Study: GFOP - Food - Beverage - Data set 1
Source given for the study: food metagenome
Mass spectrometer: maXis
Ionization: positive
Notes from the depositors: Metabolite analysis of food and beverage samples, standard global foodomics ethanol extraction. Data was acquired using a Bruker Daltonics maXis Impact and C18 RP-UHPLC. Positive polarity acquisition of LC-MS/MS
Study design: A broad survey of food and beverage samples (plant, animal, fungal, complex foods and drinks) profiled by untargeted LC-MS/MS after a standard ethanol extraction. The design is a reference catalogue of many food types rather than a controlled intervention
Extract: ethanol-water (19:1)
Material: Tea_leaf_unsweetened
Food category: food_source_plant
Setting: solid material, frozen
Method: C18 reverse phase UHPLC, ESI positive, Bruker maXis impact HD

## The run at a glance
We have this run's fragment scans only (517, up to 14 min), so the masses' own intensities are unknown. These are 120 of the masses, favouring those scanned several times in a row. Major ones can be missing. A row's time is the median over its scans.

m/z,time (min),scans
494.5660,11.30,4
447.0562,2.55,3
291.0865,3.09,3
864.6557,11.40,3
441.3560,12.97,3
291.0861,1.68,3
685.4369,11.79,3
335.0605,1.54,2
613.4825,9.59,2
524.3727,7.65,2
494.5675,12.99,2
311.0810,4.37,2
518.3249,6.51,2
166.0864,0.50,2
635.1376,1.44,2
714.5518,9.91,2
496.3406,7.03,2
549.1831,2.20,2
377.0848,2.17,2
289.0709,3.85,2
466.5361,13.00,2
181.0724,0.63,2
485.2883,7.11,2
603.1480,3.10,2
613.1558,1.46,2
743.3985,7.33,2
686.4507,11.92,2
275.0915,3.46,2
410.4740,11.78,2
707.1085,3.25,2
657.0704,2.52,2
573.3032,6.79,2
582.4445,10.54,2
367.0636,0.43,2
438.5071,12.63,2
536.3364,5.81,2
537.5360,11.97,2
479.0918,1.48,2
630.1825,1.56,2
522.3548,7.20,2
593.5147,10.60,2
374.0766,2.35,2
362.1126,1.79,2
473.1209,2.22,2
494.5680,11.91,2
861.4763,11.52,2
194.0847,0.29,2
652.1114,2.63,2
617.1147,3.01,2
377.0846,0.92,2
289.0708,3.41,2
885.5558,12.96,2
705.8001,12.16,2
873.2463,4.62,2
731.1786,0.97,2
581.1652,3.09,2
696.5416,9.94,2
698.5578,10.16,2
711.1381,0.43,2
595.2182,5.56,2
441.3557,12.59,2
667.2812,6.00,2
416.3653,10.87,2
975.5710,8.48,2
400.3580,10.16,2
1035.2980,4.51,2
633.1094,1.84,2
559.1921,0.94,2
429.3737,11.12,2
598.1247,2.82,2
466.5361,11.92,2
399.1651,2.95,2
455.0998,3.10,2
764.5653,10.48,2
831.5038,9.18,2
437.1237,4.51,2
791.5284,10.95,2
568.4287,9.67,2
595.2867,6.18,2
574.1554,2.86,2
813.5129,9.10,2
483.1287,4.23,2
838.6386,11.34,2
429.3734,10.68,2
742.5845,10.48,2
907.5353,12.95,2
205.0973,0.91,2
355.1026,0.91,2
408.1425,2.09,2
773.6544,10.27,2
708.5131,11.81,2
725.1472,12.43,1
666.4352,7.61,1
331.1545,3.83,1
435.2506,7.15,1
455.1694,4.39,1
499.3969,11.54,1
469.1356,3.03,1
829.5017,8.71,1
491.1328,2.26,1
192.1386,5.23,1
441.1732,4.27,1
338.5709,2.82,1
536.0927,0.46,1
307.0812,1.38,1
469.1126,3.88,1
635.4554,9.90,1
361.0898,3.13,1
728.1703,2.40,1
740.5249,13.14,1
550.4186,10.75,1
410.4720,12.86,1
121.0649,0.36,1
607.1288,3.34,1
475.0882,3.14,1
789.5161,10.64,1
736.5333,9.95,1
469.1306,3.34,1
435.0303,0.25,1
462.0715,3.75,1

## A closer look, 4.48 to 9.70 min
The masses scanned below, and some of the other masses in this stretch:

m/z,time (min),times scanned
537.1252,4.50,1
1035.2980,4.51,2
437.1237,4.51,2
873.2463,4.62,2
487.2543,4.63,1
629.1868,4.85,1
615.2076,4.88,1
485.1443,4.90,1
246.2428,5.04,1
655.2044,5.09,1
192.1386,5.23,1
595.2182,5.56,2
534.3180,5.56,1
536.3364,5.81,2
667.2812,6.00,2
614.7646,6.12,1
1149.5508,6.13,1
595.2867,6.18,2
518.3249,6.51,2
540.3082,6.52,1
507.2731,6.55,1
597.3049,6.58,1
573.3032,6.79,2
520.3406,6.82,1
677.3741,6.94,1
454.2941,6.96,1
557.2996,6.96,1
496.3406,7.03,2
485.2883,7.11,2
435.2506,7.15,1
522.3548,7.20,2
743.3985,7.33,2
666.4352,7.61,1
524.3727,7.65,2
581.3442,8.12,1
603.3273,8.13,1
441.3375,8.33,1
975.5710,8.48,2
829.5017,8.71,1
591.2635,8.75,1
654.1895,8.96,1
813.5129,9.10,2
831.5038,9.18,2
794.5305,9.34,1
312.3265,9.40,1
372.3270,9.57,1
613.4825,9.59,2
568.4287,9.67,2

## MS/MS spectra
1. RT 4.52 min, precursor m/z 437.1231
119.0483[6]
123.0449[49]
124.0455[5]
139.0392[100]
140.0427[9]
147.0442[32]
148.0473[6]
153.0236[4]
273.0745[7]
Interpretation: C24H21O8+; most likely C24H20O8 as [M+H]+. No structure assigned. (p = 0.99). Likely class: Flavonoids.
Possible structures for C24H20O8 [M+H]+ (probability): 20% O=C(C=Cc1ccc(O)cc1)OC1Cc2c(O)cc(O)cc2OC1c1ccc(O)c(O)c1 (in silico); 80% not listed
Assigned peaks: 123.0449: C7H7O2+; 139.0392: C7H7O3+; 147.0442: C9H7O2+

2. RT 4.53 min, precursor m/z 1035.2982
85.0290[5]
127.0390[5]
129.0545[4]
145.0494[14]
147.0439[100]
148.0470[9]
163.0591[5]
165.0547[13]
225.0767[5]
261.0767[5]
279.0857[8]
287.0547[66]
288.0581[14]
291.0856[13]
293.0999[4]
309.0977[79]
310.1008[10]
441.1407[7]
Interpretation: Tentatively CC1OC(OCC2OC(Oc3c(-c4ccc(O)cc4)oc4cc(O)cc(O)c4c3=O)C(OC(=O)C=Cc3ccc(O)cc3)C(OC3OCC(O)C(O)C3O)C2O)C(O)C(OC2OC(CO)C(O)C(O)C2O)C1O or a related isomer (C47H54O26, [M+H]+). (p = 0.53). Likely class: Flavonoids.
Possible structures for C47H54O26 [M+H]+ (probability): 40% CC1OC(OCC2OC(Oc3c(-c4ccc(O)cc4)oc4cc(O)cc(O)c4c3=O)C(OC(=O)C=Cc3ccc(O)cc3)C(OC3OCC(O)C(O)C3O)C2O)C(O)C(OC2OC(CO)C(O)C(O)C2O)C1O; 4% CC1OC(OCC2OC(Oc3c(-c4ccc(O)cc4)oc4cc(O)cc(O)c4c3=O)C(OC(=O)C=Cc3ccc(O)cc3)C(OC3OC(CO)C(O)C(O)C3O)C2O)C(O)C(OC2OCC(O)C(O)C2O)C1O (in silico); 56% not listed
Assigned peaks: 85.0290: C4H5O2+; 127.0390: C6H7O3+; 129.0545: C6H9O3+; 145.0494: C6H9O4+; 147.0439: C9H7O2+; 165.0547: C9H9O3+; 225.0767: C11H13O5+; 261.0767: C14H13O5+; 279.0857: C14H15O6+; 287.0547: C15H11O6+; 291.0856: C15H15O6+; 309.0977: C15H17O7+; 441.1407: C20H25O11+

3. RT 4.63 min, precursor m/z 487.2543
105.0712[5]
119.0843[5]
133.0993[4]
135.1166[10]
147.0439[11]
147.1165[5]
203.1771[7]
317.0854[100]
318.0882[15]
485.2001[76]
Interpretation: Small ions: 147.1165 C11H15+, 135.1166 C10H15+.

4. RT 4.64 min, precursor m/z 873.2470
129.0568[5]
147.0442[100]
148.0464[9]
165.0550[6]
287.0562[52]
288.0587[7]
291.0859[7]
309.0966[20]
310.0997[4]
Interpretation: C41H44O21, seen as [M+H]+. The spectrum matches camellikaempferoside A, C1(OC(=O)C=Cc2ccc(O)cc2)C(Oc2c(-c3ccc(O)cc3)oc3cc(O)cc(O)c3c2=O)OC(COC2OC(C)C(O)C(O)C2O)C(O)C1OC1OCC(O)C(O)C1O (MSI level 2). No standard was run, so an isomer is possible. Class: Phenylpropanoids and polyketides > Flavonoids.
Assigned peaks: 147.0442: C9H7O2+; 165.0550: C9H9O3+; 287.0562: C15H11O6+; 291.0859: C15H15O6+; 309.0966: C15H17O7+

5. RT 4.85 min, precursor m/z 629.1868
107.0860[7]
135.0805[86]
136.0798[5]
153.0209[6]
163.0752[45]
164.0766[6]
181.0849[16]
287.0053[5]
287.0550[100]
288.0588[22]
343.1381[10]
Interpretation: Small ions: 135.0805 C9H11O+, 107.0860 C8H11+.

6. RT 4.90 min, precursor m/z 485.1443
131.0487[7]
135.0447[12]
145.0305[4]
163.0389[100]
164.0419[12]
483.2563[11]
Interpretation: Tentatively O=C(C=Cc1ccccc1)OC1CC(O)(C(=O)O)CC(OC(=O)C=Cc2ccc(O)c(O)c2)C1O or a related isomer (C25H24O10, [M+H]+). (p = 0.52). Likely class: Organooxygen compounds.
Possible structures for C25H24O10 [M+H]+ (probability): 36% O=C(C=Cc1ccccc1)OC1CC(O)(C(=O)O)CC(OC(=O)C=Cc2ccc(O)c(O)c2)C1O; 6% O=C(C=Cc1ccc(O)c(O)c1)OC1CC(O)(C(=O)O)CC(O)C1OC(=O)C=Cc1ccccc1 (in silico); 6% O=C(C=Cc1ccccc1)OC1CC(O)(C(=O)O)CC(O)C1OC(=O)C=Cc1ccc(O)c(O)c1 (in silico); 52% not listed
Assigned peaks: 131.0487: C9H7O+; 135.0447: C8H7O2+; 163.0389: C9H7O3+

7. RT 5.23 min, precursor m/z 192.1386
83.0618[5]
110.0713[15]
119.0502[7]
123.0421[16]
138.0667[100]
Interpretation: Ion formula probably C12H18NO+. Much of the strong signal is not assigned to this ion.

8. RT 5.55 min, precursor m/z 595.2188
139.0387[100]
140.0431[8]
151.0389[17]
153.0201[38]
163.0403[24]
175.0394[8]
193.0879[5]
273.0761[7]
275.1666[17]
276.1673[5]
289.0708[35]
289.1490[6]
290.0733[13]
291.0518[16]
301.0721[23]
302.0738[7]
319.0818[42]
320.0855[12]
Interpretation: Tentatively CC(C)=CCCC(C)=CCc1c(O)cc(O)c2c1OC(c1cc(O)c(O)c(O)c1)C(OC(=O)c1cc(O)c(O)c(O)c1)C2 or a related isomer (C32H34O11, [M+H]+). (p = 0.50).
Possible structures for C32H34O11 [M+H]+ (probability): 11% CC(C)=CCCC(C)=CCc1c(O)cc(O)c2c1OC(c1cc(O)c(O)c(O)c1)C(OC(=O)c1cc(O)c(O)c(O)c1)C2; 89% not listed
Assigned peaks: 139.0387: C7H7O3+; 151.0389: C8H7O3+; 175.0394: C10H7O3+; 273.0761: C15H13O5+; 289.0708: C15H13O6+; 301.0721: C16H13O6+; 319.0818: C16H15O7+

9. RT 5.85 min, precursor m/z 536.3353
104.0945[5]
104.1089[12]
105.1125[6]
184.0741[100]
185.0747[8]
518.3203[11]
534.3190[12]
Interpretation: Probably PC 18:1, C26H50NO8P, as [M+H]+. A better scan would help confirm this. (p = 0.82).
Assigned peaks: 184.0741: C5H15NO4P+

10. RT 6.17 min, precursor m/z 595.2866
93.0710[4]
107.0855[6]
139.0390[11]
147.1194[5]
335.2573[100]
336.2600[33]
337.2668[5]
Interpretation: A weak lead: LPI 18:3, C27H47O12P, [M+H]+. (p = 0.63).
Assigned peaks: 93.0710: C7H9+; 107.0855: C8H11+; 139.0390: C7H7O3+; 335.2573: C21H35O3+

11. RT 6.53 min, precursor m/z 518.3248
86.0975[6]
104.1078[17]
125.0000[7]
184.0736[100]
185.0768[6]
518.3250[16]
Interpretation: Level 3: LPC 18:3 | C26H48NO7P | [M+H]+.
Assigned peaks: 86.0975: C5H12N+; 104.1078: C5H14NO+; 125.0000: C2H6O4P+; 184.0736: C5H15NO4P+; 518.3250: precursor

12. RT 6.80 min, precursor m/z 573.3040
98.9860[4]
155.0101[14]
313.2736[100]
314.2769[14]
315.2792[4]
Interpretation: Probably LPI 16:0, C25H49O12P, as [M+H]+. (p = 0.89).
Assigned peaks: 155.0101: C3H8O5P+; 313.2736: C19H37O3+

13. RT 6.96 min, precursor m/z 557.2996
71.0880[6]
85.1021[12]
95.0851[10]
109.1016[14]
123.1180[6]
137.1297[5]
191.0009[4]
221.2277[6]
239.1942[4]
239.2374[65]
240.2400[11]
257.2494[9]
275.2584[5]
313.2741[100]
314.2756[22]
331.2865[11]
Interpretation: A weak lead: SQMG 16:0, C25H48O11S, [M+H]+. (p = 0.66).
Assigned peaks: 85.1021: C6H13+; 95.0851: C7H11+; 109.1016: C8H13+; 123.1180: C9H15+; 191.0009: C6H7O5S+; 221.2277: C16H29+; 239.2374: C16H31O+; 275.2584: C16H35O3+; 313.2741: C19H37O3+

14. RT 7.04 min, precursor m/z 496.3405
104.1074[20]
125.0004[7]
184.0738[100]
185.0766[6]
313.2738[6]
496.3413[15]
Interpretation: Lipid: LPC 16:0 (C24H50NO7P, [M+H]+).
Assigned peaks: 104.1074: C5H14NO+; 125.0004: C2H6O4P+; 184.0738: C5H15NO4P+; 313.2738: C19H37O3+; 496.3413: precursor

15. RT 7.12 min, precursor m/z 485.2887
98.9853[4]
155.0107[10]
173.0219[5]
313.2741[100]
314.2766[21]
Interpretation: LPG 16:0, C22H45O9P, [M+H]+ (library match). Belongs to lysophosphatidylglycerol.
Assigned peaks: 155.0107: C3H8O5P+; 173.0219: C3H10O6P+; 313.2741: C19H37O3+

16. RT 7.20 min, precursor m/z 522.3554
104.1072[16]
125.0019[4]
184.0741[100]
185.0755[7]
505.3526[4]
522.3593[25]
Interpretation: LPC 18:1, C26H52NO7P, [M+H]+; lysophosphatidylcholine by its class-specific fragments. The chain is known only by its carbons and double bonds.
Assigned peaks: 104.1072: C5H14NO+; 184.0741: C5H15NO4P+; 522.3593: precursor

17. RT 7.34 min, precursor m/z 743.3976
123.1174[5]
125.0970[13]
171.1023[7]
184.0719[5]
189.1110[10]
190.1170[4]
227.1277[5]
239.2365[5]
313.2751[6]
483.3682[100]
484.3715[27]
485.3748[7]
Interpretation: A weak lead: PI 25:1;O2, C34H63O15P, [M+H]+. (p = 0.67).
Assigned peaks: 123.1174: C9H15+; 125.0970: C8H13O+; 171.1023: C9H15O3+; 227.1277: C12H19O4+; 239.2365: C16H31O+; 313.2751: C19H37O3+; 483.3682: C28H51O6+

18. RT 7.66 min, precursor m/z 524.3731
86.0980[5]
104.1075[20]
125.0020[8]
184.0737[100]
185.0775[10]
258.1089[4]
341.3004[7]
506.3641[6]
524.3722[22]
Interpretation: lysophosphatidylcholine; LPC 18:0; C26H54NO7P; [M+H]+. The spectrum gives chain length, not branching or attachment site.
Assigned peaks: 104.1075: C5H14NO+; 184.0737: C5H15NO4P+; 524.3722: precursor

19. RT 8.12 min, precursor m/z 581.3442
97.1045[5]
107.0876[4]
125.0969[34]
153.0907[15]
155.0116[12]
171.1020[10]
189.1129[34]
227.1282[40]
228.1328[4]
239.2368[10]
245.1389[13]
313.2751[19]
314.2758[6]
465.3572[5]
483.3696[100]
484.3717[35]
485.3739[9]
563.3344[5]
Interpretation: A weak lead: PA 25:1;O2, C28H53O10P, [M+H]+. (p = 0.98).
Assigned peaks: 125.0969: C8H13O+; 153.0907: C9H13O2+; 155.0116: C3H8O5P+; 171.1020: C9H15O3+; 189.1129: C9H17O4+; 227.1282: C12H19O4+; 239.2368: C16H31O+; 245.1389: C12H21O5+; 313.2751: C19H37O3+; 483.3696: C28H51O6+; 563.3344: C28H52O9P+

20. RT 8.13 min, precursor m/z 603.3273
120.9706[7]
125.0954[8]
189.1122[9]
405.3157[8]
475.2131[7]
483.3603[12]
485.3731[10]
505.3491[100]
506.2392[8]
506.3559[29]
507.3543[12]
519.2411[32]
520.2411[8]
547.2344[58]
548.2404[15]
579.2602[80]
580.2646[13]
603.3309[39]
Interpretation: Elutes with scan 19, and together they fit one molecule, C28H53O10P, as [M+H]+ there and [M+Na]+ here. So this ion is probably C28H53NaO10P+.

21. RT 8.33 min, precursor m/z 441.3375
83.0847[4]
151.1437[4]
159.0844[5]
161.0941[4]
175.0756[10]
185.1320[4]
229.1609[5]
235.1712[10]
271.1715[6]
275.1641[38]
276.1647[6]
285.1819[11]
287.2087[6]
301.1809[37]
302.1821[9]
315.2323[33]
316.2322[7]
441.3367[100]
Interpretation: Tentative formulas, best first: C29H45O3+, score 0.33.

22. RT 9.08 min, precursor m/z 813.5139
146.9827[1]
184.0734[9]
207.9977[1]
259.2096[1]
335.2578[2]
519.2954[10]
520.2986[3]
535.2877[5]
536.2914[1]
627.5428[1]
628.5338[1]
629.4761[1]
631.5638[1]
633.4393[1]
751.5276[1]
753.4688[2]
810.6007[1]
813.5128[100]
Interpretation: No confident match or formula.

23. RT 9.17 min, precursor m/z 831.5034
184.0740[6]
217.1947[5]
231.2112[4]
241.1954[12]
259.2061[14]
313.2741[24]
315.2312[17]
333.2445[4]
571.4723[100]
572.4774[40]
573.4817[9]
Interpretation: A weak lead: PI 34:4, C43H75O13P, [M+H]+. (p = 0.50).
Assigned peaks: 217.1947: C16H25+; 231.2112: C17H27+; 241.1954: C18H25+; 259.2061: C18H27O+; 313.2741: C19H37O3+; 315.2312: C21H31O2+; 333.2445: C21H33O3+; 571.4723: C37H63O4+

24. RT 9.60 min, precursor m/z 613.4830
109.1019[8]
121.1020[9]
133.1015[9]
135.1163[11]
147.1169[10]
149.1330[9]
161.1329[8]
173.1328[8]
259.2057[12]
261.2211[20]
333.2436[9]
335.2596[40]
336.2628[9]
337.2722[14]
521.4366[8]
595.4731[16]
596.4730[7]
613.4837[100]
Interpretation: C39H65O5+; most likely C39H64O5 as [M+H]+. No structure assigned. (p = 0.95). Likely class: Glycerolipids.
Assigned peaks: 109.1019: C8H13+; 121.1020: C9H13+; 133.1015: C10H13+; 135.1163: C10H15+; 147.1169: C11H15+; 149.1330: C11H17+; 161.1329: C12H17+; 173.1328: C13H17+; 259.2057: C18H27O+; 261.2211: C18H29O+; 333.2436: C21H33O3+; 335.2596: C21H35O3+; 521.4366: C36H57O2+; 595.4731: C39H63O4+; 613.4837: precursor

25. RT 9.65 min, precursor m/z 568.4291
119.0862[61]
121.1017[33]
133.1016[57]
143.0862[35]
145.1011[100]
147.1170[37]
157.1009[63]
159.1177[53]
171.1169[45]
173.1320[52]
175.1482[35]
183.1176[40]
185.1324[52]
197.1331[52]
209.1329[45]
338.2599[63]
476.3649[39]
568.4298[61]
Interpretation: Small ions: 171.1169 C13H15+, 159.1177 C12H15+, 157.1009 C12H13+, 147.1170 C11H15+, 145.1011 C11H13+, 143.0862 C11H11+, 133.1016 C10H13+, 121.1017 C9H13+, 119.0862 C9H11+.

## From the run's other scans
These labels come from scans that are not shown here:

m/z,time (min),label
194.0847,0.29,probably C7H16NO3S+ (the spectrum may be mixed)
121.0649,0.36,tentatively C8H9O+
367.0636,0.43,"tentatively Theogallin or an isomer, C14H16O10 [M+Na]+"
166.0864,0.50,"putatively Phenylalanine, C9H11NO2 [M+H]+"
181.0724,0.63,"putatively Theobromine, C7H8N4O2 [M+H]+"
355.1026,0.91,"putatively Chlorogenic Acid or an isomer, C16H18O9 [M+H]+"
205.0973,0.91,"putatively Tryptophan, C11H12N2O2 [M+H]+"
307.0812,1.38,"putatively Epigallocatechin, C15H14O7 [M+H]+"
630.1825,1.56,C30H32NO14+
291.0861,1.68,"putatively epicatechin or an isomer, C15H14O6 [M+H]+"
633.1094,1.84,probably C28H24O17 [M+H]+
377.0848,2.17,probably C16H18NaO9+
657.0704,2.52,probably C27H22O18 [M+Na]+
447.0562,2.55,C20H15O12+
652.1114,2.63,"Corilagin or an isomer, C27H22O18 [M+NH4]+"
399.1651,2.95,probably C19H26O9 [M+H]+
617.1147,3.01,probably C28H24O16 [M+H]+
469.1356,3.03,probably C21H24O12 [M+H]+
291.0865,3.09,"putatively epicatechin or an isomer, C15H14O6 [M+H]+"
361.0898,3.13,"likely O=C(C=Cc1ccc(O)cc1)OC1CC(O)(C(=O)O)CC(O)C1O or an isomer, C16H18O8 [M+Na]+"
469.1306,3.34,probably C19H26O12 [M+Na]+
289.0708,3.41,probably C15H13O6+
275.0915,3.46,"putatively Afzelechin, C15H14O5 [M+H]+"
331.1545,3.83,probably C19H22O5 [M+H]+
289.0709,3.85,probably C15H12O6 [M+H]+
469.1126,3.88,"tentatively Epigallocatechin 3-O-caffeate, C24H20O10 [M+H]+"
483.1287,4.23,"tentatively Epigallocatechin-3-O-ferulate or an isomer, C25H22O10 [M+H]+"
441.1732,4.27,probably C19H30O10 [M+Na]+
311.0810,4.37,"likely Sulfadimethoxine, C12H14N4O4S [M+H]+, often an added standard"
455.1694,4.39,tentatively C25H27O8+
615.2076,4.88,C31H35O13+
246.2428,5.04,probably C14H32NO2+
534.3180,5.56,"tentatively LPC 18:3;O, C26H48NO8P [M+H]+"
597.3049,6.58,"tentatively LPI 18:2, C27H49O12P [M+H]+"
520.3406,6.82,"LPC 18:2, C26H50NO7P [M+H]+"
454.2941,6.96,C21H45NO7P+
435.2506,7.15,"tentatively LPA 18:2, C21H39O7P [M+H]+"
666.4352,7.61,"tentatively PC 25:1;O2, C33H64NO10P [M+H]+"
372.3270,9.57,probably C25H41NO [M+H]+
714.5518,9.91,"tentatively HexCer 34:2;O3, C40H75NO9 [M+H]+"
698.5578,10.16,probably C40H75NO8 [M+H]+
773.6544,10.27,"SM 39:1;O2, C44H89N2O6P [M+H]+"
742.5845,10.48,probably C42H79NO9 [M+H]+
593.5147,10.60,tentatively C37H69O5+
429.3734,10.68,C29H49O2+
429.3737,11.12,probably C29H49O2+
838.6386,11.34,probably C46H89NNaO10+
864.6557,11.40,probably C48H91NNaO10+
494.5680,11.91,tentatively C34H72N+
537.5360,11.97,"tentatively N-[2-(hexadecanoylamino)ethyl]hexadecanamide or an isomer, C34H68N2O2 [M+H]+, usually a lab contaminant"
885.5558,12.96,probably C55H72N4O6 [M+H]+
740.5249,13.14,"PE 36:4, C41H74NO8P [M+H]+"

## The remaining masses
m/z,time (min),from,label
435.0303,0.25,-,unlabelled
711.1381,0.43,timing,probably [2M+Na]+ of the molecule that gives 367.0636 (tentatively Theogallin or an isomer)
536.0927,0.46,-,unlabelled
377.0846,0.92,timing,probably [M+Na]+ of the molecule that gives 355.1026 (putatively Chlorogenic Acid or an isomer)
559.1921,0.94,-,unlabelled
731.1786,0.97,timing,probably [2M+Na]+ of the molecule that gives 355.1026 (putatively Chlorogenic Acid or an isomer)
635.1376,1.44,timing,probably [2M+Na]+ of the molecule that gives 307.0812 (putatively Epigallocatechin)
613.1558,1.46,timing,probably [2M+H]+ of the molecule that gives 307.0812 (putatively Epigallocatechin)
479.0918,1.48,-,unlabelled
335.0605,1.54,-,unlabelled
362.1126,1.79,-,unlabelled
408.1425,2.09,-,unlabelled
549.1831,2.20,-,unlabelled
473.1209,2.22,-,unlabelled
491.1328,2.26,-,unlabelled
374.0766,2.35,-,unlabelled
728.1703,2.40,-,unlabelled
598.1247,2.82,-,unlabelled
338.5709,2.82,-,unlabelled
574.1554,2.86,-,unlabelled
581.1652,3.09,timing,probably [2M+H]+ of the molecule that gives 291.0865 (putatively epicatechin or an isomer)
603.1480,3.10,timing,probably [2M+Na]+ of the molecule that gives 291.0865 (putatively epicatechin or an isomer)
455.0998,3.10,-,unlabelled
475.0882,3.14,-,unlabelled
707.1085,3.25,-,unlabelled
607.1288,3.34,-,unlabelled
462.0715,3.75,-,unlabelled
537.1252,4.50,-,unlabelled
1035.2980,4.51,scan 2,"tentatively CC1OC(OCC2OC(Oc3c(-c4ccc(O)cc4)oc4cc(O)cc(O)c4c3=O)C(OC(=O)C=Cc3ccc(O)cc3)C(OC3OCC(O)C(O)C3O)C2O)C(O)C(OC2OC(CO)C(O)C(O)C2O)C1O or an isomer, C47H54O26 [M+H]+"
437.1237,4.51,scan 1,probably C24H20O8 [M+H]+
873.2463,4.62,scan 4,"putatively camellikaempferoside A or an isomer, C41H44O21 [M+H]+"
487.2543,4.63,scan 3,unlabelled
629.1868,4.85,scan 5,unlabelled
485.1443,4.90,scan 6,"tentatively O=C(C=Cc1ccccc1)OC1CC(O)(C(=O)O)CC(OC(=O)C=Cc2ccc(O)c(O)c2)C1O or an isomer, C25H24O10 [M+H]+"
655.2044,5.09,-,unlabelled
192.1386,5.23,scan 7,tentatively C12H18NO+ (the spectrum may be mixed)
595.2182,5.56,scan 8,"tentatively CC(C)=CCCC(C)=CCc1c(O)cc(O)c2c1OC(c1cc(O)c(O)c(O)c1)C(OC(=O)c1cc(O)c(O)c(O)c1)C2 or an isomer, C32H34O11 [M+H]+"
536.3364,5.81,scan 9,"likely PC 18:1, C26H50NO8P [M+H]+"
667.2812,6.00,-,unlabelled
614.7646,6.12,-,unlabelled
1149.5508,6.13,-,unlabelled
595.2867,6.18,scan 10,"tentatively LPI 18:3, C27H47O12P [M+H]+"
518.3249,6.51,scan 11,"LPC 18:3, C26H48NO7P [M+H]+"
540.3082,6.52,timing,probably [M+Na]+ of the molecule that gives 518.3249 (LPC 18:3)
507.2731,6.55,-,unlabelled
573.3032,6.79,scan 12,"likely LPI 16:0, C25H49O12P [M+H]+"
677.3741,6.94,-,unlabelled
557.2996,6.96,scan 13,"tentatively SQMG 16:0, C25H48O11S [M+H]+"
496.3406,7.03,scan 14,"LPC 16:0, C24H50NO7P [M+H]+"
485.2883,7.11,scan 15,"putatively LPG 16:0, C22H45O9P [M+H]+"
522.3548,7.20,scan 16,"LPC 18:1, C26H52NO7P [M+H]+"
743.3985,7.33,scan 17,"tentatively PI 25:1;O2, C34H63O15P [M+H]+"
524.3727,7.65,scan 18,"LPC 18:0, C26H54NO7P [M+H]+"
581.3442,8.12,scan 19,"tentatively PA 25:1;O2, C28H53O10P [M+H]+"
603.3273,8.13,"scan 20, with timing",probably [M+Na]+ of the molecule that gives 581.3442 (tentatively PA 25:1;O2)
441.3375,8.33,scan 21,unlabelled
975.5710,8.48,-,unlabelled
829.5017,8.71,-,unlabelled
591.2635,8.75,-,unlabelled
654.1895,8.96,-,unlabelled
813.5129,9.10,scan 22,unlabelled
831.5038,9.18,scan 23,"tentatively PI 34:4, C43H75O13P [M+H]+"
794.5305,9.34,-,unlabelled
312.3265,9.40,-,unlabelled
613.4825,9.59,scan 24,probably C39H64O5 [M+H]+
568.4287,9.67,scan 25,unlabelled
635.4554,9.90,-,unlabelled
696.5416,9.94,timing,probably [M+H-H2O]+ of the molecule that gives 714.5518 (tentatively HexCer 34:2;O3)
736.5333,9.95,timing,probably [M+Na]+ of the molecule that gives 714.5518 (tentatively HexCer 34:2;O3)
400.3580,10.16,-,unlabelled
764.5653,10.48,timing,probably [M+Na]+ of the molecule that gives 742.5845 (C42H79NO9)
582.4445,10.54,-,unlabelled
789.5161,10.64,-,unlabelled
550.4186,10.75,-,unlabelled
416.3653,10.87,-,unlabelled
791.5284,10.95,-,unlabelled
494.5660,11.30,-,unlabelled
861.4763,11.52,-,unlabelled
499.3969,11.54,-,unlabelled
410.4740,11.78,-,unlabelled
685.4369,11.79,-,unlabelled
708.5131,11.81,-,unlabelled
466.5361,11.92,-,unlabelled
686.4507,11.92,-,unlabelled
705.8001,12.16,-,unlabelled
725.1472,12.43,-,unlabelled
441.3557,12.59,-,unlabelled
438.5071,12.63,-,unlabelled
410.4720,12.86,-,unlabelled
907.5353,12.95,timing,probably [M+Na]+ of the molecule that gives 885.5558 (C55H72N4O6)
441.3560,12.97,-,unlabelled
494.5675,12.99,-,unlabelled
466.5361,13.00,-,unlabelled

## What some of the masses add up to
- At 0.43 min, 2 masses probably come from one molecule, tentatively Theogallin or an isomer (C14H16O10): 367.0636 [M+Na]+ and 711.1381 [2M+Na]+.
- At 0.91 min, 3 masses probably come from one molecule, putatively Chlorogenic Acid or an isomer (C16H18O9): 355.1026 [M+H]+, 377.0846 [M+Na]+ and 731.1786 [2M+Na]+.
- At 1.38 min, 3 masses probably come from one molecule, putatively Epigallocatechin (C15H14O7): 307.0812 [M+H]+, 613.1558 [2M+H]+ and 635.1376 [2M+Na]+.
- At 3.09 min, 3 masses probably come from one molecule, putatively epicatechin or an isomer (C15H14O6): 291.0865 [M+H]+, 581.1652 [2M+H]+ and 603.1480 [2M+Na]+.
- At 6.51 min, 2 masses probably come from one molecule, LPC 18:3 (C26H48NO7P): 518.3249 [M+H]+ and 540.3082 [M+Na]+.
- At 8.12 min, 2 masses probably come from one molecule, tentatively PA 25:1;O2 (C28H53O10P): 581.3442 [M+H]+ and 603.3273 [M+Na]+.
- At 9.91 min, 3 masses probably come from one molecule, tentatively HexCer 34:2;O3 (C40H75NO9): 714.5518 [M+H]+, 736.5333 [M+Na]+ and 696.5416 [M+H-H2O]+.
- At 10.48 min, 2 masses probably come from one molecule, C42H79NO9: 742.5845 [M+H]+ and 764.5653 [M+Na]+.
- At 12.96 min, 2 masses probably come from one molecule, C55H72N4O6: 885.5558 [M+H]+ and 907.5353 [M+Na]+.